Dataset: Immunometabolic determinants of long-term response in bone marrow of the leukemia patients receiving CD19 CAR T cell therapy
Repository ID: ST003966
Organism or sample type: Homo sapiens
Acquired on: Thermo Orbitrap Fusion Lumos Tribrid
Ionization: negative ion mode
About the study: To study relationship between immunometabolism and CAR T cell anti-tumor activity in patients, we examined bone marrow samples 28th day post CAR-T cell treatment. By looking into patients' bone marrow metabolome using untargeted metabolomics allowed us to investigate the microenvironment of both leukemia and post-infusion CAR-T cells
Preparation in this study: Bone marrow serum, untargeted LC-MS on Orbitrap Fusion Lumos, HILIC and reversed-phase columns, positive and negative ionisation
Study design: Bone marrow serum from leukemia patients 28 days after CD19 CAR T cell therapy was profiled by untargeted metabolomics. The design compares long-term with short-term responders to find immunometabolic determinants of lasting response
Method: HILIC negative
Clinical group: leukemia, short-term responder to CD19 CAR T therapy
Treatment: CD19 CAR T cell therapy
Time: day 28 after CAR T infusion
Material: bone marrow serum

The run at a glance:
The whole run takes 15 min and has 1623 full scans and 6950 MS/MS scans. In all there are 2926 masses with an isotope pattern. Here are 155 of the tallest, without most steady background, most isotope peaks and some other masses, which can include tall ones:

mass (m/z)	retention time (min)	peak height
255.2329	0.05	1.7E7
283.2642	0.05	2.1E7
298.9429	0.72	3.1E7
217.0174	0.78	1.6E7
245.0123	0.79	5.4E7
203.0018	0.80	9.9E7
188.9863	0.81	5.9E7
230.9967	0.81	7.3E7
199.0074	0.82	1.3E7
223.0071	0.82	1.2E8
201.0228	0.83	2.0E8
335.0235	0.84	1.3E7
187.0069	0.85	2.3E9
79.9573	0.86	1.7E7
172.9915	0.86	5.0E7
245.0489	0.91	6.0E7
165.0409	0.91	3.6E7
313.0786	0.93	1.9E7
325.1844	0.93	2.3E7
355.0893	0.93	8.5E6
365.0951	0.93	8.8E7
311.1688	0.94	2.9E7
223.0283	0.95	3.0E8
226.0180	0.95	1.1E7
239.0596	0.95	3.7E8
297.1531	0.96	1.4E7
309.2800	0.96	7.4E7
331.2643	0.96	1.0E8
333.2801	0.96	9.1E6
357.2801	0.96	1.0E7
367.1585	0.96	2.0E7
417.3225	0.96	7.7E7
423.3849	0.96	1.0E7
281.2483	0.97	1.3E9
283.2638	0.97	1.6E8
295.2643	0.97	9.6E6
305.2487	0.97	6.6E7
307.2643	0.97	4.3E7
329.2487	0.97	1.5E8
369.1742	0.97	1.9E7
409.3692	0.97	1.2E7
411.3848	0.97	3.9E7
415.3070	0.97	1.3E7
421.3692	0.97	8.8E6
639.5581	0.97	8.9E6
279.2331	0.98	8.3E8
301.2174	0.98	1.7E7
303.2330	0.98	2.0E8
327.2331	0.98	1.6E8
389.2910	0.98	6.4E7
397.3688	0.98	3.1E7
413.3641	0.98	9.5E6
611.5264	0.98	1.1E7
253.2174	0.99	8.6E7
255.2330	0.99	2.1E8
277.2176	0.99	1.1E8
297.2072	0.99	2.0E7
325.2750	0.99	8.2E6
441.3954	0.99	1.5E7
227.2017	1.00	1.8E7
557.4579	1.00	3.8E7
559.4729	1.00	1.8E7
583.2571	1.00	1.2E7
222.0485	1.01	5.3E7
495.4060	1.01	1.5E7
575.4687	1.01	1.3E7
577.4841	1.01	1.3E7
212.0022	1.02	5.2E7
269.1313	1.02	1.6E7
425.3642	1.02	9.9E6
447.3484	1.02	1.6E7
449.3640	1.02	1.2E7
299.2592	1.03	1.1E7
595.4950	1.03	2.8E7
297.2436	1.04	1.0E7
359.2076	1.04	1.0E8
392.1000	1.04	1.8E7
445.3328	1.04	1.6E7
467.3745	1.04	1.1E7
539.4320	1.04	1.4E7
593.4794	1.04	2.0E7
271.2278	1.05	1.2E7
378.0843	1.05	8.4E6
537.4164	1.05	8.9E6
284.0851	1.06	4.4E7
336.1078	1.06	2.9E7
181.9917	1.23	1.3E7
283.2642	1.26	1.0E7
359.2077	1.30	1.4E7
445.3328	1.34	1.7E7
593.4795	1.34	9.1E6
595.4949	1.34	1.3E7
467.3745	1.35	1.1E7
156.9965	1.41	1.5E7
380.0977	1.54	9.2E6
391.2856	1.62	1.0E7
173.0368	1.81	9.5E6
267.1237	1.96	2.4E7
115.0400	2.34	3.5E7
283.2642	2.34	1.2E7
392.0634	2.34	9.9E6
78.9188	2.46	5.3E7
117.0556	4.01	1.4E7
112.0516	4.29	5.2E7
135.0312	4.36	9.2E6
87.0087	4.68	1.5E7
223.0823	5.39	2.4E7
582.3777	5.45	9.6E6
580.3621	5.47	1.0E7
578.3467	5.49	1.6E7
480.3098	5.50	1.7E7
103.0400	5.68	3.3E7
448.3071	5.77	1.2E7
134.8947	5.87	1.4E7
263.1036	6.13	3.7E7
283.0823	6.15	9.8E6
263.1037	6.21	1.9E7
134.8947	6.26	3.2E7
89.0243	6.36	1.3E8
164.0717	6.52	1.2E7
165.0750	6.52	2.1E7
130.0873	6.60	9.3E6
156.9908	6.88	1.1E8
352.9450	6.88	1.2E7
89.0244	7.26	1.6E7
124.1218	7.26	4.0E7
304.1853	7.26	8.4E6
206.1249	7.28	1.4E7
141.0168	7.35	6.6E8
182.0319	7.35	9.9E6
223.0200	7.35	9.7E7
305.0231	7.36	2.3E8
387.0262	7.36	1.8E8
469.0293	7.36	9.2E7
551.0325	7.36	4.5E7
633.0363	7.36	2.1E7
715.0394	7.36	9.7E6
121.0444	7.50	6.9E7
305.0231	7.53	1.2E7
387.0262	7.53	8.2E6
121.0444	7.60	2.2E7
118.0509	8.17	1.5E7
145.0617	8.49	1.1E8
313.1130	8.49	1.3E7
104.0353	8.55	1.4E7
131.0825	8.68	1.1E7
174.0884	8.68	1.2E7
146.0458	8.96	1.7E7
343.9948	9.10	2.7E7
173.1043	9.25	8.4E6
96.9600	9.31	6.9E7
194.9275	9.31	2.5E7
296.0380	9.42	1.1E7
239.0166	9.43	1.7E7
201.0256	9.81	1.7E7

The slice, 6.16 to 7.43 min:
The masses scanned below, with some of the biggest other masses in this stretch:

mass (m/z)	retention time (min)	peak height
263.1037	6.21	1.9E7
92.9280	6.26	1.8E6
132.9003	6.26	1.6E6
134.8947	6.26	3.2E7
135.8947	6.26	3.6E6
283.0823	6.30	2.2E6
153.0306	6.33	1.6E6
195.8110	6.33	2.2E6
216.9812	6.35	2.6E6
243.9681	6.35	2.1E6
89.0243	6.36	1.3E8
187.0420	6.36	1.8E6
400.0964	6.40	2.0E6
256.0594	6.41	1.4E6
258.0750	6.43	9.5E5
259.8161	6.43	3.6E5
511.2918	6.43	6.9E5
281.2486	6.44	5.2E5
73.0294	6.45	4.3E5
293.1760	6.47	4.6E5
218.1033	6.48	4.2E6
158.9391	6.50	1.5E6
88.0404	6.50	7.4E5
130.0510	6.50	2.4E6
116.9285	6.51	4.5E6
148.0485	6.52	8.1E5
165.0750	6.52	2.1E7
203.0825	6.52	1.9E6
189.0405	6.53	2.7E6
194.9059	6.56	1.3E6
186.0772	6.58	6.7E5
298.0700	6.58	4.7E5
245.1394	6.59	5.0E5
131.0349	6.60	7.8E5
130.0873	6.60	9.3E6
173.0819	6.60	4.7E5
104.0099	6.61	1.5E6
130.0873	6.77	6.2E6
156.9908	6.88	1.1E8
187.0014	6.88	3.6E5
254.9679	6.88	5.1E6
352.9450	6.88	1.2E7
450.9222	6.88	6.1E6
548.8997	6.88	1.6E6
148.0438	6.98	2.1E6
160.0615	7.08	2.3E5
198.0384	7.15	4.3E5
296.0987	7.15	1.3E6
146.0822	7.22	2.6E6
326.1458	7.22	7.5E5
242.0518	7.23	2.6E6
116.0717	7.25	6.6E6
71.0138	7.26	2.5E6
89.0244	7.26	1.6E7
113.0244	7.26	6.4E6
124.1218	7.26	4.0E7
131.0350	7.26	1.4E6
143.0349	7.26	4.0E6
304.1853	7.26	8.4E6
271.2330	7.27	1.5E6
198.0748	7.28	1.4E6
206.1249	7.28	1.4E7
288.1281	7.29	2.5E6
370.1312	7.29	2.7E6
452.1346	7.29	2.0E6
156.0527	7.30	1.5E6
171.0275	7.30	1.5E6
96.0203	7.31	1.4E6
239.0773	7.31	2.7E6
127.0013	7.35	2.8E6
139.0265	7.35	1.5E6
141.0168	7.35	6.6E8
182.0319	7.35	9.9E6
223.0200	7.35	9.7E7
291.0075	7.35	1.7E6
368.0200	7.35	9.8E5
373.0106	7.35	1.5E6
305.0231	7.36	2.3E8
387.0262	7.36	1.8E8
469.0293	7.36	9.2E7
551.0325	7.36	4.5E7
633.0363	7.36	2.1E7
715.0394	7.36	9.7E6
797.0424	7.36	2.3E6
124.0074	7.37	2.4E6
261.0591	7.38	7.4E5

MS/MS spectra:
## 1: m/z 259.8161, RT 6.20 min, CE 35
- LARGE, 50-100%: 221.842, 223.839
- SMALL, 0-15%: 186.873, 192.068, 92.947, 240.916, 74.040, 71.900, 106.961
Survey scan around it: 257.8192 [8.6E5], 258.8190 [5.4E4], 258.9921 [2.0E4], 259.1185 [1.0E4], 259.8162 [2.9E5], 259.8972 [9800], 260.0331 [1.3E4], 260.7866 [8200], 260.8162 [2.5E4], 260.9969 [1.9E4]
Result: Reads as inorganic or metal-containing ion. This scan alone may not settle the call.

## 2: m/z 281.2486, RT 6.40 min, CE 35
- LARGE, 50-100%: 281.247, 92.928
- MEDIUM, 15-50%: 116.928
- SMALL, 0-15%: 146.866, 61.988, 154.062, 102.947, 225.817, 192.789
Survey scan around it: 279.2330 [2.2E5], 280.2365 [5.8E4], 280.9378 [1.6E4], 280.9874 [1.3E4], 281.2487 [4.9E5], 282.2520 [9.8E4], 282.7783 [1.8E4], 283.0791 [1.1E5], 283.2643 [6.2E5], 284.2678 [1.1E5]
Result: Ion formula probably C18H33O2-.

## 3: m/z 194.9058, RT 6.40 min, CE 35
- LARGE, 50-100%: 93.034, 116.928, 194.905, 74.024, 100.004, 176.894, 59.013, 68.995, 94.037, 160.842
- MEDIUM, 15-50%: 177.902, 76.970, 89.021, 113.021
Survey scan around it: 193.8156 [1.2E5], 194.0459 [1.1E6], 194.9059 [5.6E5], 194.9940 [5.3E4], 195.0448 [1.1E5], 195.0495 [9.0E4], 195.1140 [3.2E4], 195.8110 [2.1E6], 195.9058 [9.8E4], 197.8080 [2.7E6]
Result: Probably not a sample metabolite as such: iron adduct ion, FeC2H3O5S-. This scan alone may not settle the call.

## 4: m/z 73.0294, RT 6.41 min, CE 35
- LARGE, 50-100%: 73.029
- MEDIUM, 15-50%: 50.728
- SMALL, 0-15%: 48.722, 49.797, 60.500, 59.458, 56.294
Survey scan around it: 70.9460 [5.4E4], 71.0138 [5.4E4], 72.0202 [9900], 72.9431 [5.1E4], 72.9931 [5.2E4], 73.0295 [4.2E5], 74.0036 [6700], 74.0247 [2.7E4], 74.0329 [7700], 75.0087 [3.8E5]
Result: The ion is C3H5O2-. This scan alone may not settle the call.

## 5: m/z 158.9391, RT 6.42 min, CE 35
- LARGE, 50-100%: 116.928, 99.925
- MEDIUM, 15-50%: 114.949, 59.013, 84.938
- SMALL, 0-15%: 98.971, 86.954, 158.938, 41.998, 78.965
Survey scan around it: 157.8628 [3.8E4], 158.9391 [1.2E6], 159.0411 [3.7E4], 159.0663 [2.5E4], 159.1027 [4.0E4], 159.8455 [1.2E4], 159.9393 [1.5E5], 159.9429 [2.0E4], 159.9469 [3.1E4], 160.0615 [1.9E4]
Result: Reads as inorganic or metal-containing ion.

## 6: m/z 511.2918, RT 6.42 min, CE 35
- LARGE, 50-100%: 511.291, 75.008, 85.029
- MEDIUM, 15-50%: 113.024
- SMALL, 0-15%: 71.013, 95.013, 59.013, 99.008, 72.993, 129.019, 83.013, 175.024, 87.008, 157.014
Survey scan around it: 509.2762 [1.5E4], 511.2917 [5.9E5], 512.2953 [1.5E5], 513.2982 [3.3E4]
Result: Ion C27H43O9-, likely [M-H]- of C27H44O9; structure open. Likely class: Steroids and steroid derivatives.
Ranked candidates for C27H44O9 [M-H]-: 0.18 CC12CCC(O)CC1CCC1C2CCC2(C)C(C(CO)OC3OC(C(=O)O)C(O)C(O)C3O)CCC12; 0.09 Pregnanetriol 3a-O-b-glucuronide, CC(O)C1(O)CCC2C3CCC4CC(OC5OC(C(=O)O)C(O)C(O)C5O)CCC4(C)C3CCC21C; 0.07 CC(O)C1CCC2C3CC(OC4OC(C(=O)O)C(O)C(O)C4O)C4CC(O)CCC4(C)C3CCC12C; 0.06 CC(O)C1CCC2C3CC(O)C4CC(OC5OC(C(=O)O)C(O)C(O)C5O)CCC4(C)C3CCC12C; 0.03 CC(OC1OC(C(=O)O)C(O)C(O)C1O)C1CCC2C3CC(O)C4CC(O)CCC4(C)C3CCC12C; 0.57 none of these

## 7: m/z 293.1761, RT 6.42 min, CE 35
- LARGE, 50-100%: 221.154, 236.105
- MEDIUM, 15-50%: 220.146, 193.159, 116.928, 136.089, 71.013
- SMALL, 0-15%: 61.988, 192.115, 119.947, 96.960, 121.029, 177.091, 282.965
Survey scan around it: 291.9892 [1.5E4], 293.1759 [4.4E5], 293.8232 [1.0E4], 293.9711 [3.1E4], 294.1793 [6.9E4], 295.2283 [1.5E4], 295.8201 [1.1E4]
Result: The ion is C17H25O4-. Likely class: Prenol lipids.

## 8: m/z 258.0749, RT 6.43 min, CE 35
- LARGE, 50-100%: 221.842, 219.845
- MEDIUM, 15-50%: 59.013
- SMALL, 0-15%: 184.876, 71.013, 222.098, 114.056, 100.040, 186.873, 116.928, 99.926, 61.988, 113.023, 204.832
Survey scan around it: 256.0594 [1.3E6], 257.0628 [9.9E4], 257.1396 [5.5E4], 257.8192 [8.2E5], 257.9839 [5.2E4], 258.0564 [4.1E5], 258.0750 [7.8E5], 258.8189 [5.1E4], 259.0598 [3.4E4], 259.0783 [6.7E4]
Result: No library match. No confident formula. Small ions: 114.056 C5H8NO2-, 100.040 C4H6NO2-, 71.013 C3H3O2-, 59.013 C2H3O2-. The spectrum may be mixed.

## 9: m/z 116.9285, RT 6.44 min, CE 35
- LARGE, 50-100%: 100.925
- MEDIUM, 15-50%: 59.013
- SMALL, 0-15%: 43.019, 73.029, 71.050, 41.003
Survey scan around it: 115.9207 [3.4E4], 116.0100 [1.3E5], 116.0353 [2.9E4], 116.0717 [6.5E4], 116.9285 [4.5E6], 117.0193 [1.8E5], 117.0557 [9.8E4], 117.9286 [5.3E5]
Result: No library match. No confident formula.

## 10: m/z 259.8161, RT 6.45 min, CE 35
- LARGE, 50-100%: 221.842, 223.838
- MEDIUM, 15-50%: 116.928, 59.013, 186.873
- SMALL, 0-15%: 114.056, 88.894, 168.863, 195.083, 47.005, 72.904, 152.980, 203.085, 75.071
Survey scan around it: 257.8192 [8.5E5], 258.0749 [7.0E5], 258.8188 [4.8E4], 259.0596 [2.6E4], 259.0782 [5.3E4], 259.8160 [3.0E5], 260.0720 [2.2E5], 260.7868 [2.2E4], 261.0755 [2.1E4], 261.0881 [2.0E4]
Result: Reads as inorganic or metal-containing ion.

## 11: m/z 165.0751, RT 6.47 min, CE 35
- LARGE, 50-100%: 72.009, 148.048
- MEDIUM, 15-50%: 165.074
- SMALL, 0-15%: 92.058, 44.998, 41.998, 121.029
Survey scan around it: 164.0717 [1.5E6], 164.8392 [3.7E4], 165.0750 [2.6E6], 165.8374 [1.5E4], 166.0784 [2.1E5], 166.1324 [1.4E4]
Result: [M-H]- of C9H11NO2, probably Phenylalanine, NC(Cc1ccccc1)C(=O)O. Likely class: Carboxylic acids and derivatives. The selected precursor is its M+1 isotope peak.

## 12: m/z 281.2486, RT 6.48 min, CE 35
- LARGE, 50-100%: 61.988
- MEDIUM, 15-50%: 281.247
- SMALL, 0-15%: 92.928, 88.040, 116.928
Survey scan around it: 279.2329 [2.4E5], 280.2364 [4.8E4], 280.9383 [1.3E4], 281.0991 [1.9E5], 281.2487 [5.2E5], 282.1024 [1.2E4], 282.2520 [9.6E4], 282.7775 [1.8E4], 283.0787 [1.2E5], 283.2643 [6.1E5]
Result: Ion formula probably C18H33O2-. Some main peaks are unassigned, so the spectrum may be mixed.

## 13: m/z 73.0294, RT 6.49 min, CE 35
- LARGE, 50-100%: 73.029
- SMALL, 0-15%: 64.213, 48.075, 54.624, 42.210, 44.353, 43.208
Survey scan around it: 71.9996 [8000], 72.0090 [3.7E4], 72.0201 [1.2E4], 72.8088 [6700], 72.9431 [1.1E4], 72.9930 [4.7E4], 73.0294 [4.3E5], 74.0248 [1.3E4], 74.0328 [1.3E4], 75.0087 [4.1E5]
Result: Ion formula probably C3H5O2-. This scan alone may not settle the call.

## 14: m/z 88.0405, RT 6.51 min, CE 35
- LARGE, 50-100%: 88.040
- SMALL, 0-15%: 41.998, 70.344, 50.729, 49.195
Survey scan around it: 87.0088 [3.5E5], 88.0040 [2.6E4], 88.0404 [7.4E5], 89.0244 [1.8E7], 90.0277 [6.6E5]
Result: The ion is C3H6NO2-. This scan alone may not settle the call.

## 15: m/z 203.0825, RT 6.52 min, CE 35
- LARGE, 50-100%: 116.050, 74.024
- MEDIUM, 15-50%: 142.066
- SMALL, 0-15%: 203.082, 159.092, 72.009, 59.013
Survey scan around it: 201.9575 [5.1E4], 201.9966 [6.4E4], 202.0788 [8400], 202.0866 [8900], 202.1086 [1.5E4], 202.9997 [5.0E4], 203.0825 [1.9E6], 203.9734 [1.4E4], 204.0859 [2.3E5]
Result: Ion C11H11N2O2-, likely [M-H]- of C11H12N2O2; structure open.

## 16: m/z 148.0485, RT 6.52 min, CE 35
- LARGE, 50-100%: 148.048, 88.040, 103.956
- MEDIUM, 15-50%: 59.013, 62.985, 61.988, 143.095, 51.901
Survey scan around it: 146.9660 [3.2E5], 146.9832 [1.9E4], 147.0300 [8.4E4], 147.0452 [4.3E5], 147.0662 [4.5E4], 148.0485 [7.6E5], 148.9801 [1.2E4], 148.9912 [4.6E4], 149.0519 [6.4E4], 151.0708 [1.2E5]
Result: Ion formula probably C9H7O2-. The selected precursor is its M+1 isotope peak.

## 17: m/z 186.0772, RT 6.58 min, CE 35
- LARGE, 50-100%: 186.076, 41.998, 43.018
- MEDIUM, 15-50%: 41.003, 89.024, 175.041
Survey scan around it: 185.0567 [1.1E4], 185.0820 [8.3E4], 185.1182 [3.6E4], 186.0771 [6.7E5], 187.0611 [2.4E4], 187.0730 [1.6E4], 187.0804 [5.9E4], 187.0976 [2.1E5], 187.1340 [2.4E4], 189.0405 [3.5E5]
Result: Ion C8H12NO4-, likely [M-H]- of C8H13NO4; structure open.

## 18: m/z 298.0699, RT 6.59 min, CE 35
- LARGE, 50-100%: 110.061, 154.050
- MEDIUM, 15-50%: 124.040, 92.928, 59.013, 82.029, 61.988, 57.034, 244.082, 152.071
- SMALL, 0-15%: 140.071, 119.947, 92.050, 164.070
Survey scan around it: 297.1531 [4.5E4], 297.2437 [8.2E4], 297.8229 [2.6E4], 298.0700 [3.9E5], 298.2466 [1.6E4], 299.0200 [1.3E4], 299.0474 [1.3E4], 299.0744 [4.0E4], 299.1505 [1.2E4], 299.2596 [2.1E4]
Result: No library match. Candidate ion formulas, none certain: C10H17ClNO7- 0.51; C9H17NO8P- 0.45. Small ions: 154.050 C7H8NO3-, 124.040 C6H6NO2-, 110.061 C6H8NO-, 82.029 C4H4NO-, 59.013 C2H3O2-.

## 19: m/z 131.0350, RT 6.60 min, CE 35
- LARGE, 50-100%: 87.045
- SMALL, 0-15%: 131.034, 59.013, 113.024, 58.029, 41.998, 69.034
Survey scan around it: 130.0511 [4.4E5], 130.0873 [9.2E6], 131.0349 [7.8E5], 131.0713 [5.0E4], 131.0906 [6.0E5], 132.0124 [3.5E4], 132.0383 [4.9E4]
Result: The ion is C5H7O4-.

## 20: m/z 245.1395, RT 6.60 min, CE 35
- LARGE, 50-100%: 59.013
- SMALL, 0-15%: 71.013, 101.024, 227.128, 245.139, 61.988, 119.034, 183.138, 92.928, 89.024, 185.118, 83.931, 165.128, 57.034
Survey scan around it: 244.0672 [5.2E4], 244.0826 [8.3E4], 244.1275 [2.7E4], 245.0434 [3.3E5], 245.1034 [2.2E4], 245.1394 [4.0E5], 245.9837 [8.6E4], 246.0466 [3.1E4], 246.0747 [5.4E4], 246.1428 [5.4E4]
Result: The ion is C12H21O5-.

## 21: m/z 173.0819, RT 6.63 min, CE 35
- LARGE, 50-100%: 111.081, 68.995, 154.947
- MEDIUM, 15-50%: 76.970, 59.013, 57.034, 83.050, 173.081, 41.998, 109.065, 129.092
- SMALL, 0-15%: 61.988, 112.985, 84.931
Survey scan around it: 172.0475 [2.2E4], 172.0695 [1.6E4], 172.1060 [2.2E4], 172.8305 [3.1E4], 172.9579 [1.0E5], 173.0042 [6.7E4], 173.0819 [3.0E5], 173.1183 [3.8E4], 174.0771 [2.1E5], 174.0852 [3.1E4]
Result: The ion is C8H13O4-. Some main peaks are unassigned, so the spectrum may be mixed.

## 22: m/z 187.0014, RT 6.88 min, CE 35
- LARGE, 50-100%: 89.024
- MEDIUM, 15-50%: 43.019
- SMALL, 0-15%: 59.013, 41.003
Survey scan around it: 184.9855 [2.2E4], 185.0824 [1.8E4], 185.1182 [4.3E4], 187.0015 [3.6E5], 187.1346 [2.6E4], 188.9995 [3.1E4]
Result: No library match. Candidate ion formulas, none certain: C3H8O7P- 0.88. Top candidate: [M-H]- of C3H9O7P. Losses from the precursor: H3PO4 to 89.024. Small ions: 89.024 C3H5O3-, 59.013 C2H3O2-, 43.019 C2H3O-.

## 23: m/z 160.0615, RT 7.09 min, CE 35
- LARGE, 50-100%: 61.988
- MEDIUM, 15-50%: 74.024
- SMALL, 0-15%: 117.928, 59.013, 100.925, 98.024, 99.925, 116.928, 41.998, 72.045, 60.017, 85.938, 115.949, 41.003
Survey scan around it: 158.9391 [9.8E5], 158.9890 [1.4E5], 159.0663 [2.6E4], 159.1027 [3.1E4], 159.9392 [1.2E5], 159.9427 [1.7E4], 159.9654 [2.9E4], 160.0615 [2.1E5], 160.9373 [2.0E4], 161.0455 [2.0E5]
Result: The ion is C6H10NO4-. Likely class: Carboxylic acids and derivatives.

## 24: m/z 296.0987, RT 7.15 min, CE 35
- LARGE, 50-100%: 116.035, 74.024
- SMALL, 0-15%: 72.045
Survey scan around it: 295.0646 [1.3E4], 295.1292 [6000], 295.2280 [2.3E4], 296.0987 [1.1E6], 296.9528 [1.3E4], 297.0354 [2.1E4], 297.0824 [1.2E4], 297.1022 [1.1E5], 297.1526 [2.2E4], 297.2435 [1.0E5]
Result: Ion formula probably C10H18NO9-.

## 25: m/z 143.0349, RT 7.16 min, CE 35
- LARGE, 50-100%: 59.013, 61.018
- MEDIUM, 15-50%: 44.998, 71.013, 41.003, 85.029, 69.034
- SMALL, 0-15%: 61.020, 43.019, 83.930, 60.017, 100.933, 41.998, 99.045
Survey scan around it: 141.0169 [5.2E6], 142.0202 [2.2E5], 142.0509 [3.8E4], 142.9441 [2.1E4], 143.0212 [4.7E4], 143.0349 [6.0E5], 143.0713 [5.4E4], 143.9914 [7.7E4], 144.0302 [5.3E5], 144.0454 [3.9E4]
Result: The ion is C6H7O4-.

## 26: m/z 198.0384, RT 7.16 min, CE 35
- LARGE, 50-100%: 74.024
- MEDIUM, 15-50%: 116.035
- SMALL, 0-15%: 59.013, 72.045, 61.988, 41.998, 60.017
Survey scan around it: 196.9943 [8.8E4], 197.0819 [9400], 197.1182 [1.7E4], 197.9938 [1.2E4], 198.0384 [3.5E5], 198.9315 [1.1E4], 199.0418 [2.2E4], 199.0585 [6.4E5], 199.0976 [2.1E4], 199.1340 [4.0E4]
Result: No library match. No confident formula. Small ions: 116.035 C4H6NO3-, 74.024 C2H4NO2-, 72.045 C3H6NO-, 59.013 C2H3O2-.

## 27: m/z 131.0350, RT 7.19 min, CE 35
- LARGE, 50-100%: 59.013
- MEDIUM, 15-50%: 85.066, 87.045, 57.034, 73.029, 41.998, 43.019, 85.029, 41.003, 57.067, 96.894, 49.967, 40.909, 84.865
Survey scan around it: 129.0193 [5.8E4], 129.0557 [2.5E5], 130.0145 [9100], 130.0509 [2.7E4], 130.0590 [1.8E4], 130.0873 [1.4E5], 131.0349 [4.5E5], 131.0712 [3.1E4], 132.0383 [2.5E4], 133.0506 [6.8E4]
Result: The ion is C5H7O4-.

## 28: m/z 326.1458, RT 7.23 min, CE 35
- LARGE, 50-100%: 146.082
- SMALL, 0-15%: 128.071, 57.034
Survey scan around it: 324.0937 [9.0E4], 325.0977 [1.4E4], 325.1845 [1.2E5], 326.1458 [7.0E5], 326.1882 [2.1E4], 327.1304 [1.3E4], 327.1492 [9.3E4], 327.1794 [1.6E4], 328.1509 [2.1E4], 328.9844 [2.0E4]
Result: The ion is C12H24NO9-.

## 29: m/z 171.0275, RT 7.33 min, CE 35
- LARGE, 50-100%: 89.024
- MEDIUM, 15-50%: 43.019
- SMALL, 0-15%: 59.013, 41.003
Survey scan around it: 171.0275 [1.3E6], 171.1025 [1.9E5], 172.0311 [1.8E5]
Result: The ion is C5H8NaO5-. This ion alone may not settle the call.

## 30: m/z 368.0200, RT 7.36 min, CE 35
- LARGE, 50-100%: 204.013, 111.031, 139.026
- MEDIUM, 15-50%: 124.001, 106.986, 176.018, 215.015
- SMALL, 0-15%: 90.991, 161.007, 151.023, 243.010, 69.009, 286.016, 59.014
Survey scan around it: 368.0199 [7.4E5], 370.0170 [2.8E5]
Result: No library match. No confident formula. Small ions: 69.009 C2HN2O-, 59.014 C2H3O2-.

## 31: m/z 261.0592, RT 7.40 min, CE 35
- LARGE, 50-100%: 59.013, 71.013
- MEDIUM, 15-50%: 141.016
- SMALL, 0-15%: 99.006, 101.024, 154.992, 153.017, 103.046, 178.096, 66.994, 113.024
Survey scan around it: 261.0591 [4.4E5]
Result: The ion is C8H14NaO8-. This ion alone may not settle the call.

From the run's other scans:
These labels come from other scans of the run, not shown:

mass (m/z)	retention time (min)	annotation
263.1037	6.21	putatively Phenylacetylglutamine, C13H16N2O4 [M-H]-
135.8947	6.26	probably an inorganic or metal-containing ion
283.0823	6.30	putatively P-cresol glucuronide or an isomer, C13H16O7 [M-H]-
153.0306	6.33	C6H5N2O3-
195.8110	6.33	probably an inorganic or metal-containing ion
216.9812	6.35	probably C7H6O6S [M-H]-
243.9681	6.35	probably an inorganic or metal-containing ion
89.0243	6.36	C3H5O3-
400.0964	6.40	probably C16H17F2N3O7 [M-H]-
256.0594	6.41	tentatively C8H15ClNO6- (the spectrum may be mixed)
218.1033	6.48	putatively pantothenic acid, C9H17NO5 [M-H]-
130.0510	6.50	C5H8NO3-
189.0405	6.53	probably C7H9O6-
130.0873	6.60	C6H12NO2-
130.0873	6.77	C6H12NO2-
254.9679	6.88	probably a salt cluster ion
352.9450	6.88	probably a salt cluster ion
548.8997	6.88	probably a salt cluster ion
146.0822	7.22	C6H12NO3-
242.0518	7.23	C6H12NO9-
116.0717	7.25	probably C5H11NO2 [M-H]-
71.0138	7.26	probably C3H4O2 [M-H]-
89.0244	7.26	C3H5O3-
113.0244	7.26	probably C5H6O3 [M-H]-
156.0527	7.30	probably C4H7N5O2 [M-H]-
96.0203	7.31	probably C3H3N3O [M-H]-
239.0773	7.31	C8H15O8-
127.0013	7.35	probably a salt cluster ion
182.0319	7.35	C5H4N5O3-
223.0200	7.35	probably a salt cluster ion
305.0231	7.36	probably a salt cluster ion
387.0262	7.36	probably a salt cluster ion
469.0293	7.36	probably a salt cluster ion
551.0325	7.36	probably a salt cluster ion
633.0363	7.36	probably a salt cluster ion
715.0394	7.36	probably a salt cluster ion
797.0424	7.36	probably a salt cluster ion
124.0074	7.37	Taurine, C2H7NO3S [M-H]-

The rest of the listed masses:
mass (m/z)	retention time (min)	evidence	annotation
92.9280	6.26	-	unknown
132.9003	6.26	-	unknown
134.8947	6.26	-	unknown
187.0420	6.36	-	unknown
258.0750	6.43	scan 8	unknown
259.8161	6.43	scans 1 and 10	probably an inorganic or metal-containing ion
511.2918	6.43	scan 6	probably C27H44O9 [M-H]-
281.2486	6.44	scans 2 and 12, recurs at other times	tentatively C18H33O2- (perhaps background, or a peak's tail)
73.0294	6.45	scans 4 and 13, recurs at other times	probably C3H5O2- (perhaps background, or a peak's tail)
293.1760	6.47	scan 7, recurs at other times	C17H25O4- (perhaps background, or a peak's tail)
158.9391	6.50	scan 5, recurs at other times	probably an inorganic or metal-containing ion (perhaps background, or a peak's tail)
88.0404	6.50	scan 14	probably C3H6NO2-
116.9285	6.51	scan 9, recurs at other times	unknown (perhaps background, or a peak's tail)
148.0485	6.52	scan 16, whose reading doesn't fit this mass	unknown
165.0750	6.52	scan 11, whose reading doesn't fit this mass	unknown
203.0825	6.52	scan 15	probably C11H12N2O2 [M-H]-
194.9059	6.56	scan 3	probably an iron adduct ion
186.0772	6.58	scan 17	probably C8H13NO4 [M-H]-
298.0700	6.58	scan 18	unknown
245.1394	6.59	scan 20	C12H21O5-
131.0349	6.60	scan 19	C5H7O4-
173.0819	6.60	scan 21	probably C8H13O4- (the spectrum may be mixed)
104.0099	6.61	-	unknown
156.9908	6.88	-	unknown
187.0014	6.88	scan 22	unknown
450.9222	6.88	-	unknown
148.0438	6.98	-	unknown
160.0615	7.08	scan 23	C6H10NO4-
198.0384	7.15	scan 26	unknown
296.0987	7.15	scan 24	tentatively C10H18NO9-
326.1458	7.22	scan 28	C12H24NO9-
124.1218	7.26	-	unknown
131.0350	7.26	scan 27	C5H7O4-
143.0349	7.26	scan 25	C6H7O4-
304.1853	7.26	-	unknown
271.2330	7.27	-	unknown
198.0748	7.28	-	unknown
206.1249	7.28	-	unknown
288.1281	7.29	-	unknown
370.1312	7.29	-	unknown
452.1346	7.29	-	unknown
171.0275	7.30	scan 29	probably C5H8NaO5-
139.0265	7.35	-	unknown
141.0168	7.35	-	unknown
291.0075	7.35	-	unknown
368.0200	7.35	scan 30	unknown
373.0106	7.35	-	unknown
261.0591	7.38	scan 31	probably C8H14NaO8-